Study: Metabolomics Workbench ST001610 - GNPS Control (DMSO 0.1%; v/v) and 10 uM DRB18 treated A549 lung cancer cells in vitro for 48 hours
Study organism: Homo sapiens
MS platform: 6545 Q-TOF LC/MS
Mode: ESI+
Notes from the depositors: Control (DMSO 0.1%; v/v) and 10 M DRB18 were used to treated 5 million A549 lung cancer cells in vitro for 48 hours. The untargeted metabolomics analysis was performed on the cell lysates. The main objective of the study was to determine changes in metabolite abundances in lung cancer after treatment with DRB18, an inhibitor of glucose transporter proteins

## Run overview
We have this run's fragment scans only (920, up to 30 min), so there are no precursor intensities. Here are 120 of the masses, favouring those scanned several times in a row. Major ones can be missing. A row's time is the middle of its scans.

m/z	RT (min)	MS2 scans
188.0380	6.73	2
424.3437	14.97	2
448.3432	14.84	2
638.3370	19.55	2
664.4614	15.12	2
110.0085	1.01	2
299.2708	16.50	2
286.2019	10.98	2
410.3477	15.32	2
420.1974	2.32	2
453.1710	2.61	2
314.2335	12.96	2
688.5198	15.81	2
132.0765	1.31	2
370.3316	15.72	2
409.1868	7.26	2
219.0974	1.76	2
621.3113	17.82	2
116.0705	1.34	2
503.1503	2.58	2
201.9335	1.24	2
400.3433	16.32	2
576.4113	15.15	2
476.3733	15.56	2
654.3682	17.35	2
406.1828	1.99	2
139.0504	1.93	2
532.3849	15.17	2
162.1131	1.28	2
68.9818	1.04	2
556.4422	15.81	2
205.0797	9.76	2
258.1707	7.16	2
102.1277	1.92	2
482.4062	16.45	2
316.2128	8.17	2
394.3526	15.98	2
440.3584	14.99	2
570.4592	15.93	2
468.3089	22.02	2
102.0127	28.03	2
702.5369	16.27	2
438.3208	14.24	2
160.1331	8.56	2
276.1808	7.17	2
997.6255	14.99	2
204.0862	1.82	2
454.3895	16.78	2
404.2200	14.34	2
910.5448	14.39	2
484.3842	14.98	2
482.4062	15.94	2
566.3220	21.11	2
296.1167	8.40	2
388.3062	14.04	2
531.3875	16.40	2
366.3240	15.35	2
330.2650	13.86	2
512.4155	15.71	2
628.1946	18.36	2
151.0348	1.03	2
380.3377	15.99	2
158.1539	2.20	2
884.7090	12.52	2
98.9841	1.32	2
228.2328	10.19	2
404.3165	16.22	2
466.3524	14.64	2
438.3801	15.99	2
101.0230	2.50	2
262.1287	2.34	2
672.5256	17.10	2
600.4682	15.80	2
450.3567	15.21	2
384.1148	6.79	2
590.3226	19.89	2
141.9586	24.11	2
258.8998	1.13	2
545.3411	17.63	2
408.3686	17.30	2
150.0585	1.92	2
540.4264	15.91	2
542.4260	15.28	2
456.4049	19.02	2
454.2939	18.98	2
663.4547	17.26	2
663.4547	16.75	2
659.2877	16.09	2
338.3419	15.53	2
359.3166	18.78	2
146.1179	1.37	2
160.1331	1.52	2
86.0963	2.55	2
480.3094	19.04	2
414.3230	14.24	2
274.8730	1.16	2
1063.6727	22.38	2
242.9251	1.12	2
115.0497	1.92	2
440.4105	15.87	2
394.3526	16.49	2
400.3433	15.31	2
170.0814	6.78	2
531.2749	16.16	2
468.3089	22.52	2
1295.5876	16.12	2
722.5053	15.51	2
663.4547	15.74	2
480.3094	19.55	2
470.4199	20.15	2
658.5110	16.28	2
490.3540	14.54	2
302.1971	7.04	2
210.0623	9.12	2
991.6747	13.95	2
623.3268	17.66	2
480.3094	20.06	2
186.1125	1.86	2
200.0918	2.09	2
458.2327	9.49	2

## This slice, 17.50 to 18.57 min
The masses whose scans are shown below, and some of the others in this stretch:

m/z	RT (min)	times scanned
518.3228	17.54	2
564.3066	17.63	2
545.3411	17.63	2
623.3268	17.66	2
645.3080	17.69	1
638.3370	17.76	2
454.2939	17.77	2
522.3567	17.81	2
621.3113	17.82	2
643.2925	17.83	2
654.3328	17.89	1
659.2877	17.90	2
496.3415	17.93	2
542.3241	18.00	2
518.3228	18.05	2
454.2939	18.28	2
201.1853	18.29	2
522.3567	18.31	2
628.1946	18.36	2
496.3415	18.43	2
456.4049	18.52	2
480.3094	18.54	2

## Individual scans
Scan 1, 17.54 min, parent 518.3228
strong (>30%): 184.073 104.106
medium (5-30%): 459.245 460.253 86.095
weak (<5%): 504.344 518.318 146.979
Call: Neutral losses: C3H9N to 459.245. Ion C26H49NO7P+, likely [M+H]+ of C26H48NO7P; structure open. Likely class: Glycerophospholipids.

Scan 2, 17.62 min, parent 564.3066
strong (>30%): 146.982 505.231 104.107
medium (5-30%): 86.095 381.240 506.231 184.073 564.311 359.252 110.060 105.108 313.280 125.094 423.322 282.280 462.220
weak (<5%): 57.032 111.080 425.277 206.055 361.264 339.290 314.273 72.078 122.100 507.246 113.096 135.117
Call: Neutral losses: C3H9N to 505.231. Tentatively the lipid LPC 20:5 (C28H48NO7P, [M+Na]+).

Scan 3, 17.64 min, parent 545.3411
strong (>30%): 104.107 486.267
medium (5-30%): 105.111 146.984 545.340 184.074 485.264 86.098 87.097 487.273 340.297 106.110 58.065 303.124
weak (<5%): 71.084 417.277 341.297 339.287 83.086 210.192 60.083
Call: Neutral losses: C3H9N to 486.267. Low-mass fragments fit 104.107 C5H14NO+, 58.065 C3H8N+. Often a marker: 104.107 (choline); isomers are possible.

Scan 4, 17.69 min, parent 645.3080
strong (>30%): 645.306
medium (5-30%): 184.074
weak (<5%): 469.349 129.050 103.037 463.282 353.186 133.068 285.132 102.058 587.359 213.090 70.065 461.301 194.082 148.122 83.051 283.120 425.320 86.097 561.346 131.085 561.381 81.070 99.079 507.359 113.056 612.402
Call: Low-mass fragments fit 131.085 C10H11+, 86.097 C5H12N+, 81.070 C6H9+, 70.065 C4H8N+. Often a marker: 70.065 (proline immonium); isomers are possible.

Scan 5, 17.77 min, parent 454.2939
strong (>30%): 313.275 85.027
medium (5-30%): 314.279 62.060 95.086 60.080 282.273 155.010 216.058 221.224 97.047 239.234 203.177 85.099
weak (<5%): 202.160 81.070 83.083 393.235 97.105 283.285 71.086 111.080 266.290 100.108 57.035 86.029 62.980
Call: Fragments are those of a lysophosphatidylethanolamine. Mass fits LPE 16:0, C21H44NO7P, as [M+H]+. Branching and the place of the chain on the backbone are not determined.

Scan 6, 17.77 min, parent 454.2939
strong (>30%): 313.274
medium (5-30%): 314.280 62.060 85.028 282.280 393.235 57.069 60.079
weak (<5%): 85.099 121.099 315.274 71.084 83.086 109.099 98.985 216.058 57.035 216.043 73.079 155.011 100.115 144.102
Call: Level 3: LPE 16:0 | C21H44NO7P | [M+H]+. The spectrum gives chain length, not branching or attachment site.

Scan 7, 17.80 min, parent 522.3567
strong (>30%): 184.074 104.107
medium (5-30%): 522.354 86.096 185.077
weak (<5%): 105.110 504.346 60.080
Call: Fragments are those of a lysophosphatidylcholine. Mass fits LPC 18:1, C26H52NO7P, as [M+H]+.

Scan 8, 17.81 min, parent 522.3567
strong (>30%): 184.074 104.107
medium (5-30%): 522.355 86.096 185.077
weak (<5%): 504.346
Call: Level 3: LPC 18:1 | C26H52NO7P | [M+H]+.

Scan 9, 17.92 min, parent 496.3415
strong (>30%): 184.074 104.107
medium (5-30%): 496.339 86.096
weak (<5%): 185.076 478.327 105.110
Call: Lipid: LPC 16:0 (C24H50NO7P, [M+H]+).

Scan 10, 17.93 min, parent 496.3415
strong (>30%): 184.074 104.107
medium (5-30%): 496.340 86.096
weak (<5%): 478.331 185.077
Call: [M+H]+ of LPC 16:0, C24H50NO7P (rule-based lipid annotation). The spectrum gives chain length, not branching or attachment site.

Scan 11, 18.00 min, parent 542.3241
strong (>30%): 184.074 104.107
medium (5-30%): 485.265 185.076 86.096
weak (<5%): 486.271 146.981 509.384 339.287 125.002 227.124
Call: Likely the lipid LPC 20:5 (C28H48NO7P, [M+H]+).

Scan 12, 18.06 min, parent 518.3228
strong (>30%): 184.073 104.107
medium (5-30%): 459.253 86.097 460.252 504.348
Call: Ion C26H49NO7P+, likely [M+H]+ of C26H48NO7P; structure open. Likely class: Glycerophospholipids.

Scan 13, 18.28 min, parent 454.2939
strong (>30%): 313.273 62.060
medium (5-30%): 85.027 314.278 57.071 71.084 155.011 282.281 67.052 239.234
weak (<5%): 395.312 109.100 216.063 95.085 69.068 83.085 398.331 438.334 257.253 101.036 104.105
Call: LPE 16:0, C21H44NO7P, [M+H]+; lysophosphatidylethanolamine by its class-specific fragments.

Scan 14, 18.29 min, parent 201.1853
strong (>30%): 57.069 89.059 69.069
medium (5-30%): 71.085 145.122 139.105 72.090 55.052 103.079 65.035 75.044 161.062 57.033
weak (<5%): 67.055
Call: Neutral losses: C4H8 to 145.122. [M+H]+ of C12H24O2; a weak lead is Dodecanoic acid, CCCCCCCCCCCC(=O)O or something close to it. Likely class: Fatty Acyls.

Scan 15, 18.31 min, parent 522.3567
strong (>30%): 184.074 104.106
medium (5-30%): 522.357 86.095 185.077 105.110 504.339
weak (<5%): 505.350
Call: Level 3: LPC 18:1 | C26H52NO7P | [M+H]+. Double-bond position and branching are not determined.

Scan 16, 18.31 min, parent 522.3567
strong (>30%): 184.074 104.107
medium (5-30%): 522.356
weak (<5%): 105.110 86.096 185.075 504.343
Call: lysophosphatidylcholine; LPC 18:1; C26H52NO7P; [M+H]+. The chain is known only by its carbons and double bonds.

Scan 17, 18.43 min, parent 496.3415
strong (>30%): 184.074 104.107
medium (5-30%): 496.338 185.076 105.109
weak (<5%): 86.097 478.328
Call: Level 3: LPC 16:0 | C24H50NO7P | [M+H]+.

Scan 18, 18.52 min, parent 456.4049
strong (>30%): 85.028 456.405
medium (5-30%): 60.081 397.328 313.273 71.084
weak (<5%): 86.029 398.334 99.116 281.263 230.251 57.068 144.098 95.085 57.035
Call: Lipid: CAR 20:0 (C27H53NO4, [M+H]+).

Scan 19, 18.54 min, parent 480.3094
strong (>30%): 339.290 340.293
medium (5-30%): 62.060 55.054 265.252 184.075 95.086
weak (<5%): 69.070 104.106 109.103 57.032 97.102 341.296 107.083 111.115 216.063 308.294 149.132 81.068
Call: Composition C23H47NO7P+; not identified further. Likely class: Glycerophospholipids.

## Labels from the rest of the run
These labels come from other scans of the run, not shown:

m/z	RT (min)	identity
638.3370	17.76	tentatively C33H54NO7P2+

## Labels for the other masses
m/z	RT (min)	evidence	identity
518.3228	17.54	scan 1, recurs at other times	probably C26H48NO7P [M+H]+ (perhaps background, or a peak's tail)
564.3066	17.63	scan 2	tentatively LPC 20:5, C28H48NO7P [M+Na]+
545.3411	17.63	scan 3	unassigned
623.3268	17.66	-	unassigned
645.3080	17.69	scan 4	unassigned
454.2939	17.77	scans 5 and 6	LPE 16:0, C21H44NO7P [M+H]+
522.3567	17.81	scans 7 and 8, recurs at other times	LPC 18:1, C26H52NO7P [M+H]+ (perhaps background, or a peak's tail)
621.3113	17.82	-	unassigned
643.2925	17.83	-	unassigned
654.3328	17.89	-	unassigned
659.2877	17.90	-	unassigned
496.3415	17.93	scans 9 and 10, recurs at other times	LPC 16:0, C24H50NO7P [M+H]+ (perhaps background, or a peak's tail)
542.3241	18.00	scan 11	likely LPC 20:5, C28H48NO7P [M+H]+
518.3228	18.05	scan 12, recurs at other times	probably C26H48NO7P [M+H]+ (perhaps background, or a peak's tail)
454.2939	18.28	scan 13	LPE 16:0, C21H44NO7P [M+H]+
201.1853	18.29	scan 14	tentatively Dodecanoic acid or an isomer, C12H24O2 [M+H]+
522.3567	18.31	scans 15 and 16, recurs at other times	LPC 18:1, C26H52NO7P [M+H]+ (perhaps background, or a peak's tail)
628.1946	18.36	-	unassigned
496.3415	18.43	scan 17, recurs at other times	LPC 16:0, C24H50NO7P [M+H]+ (perhaps background, or a peak's tail)
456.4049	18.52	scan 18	CAR 20:0, C27H53NO4 [M+H]+
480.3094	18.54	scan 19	C23H47NO7P+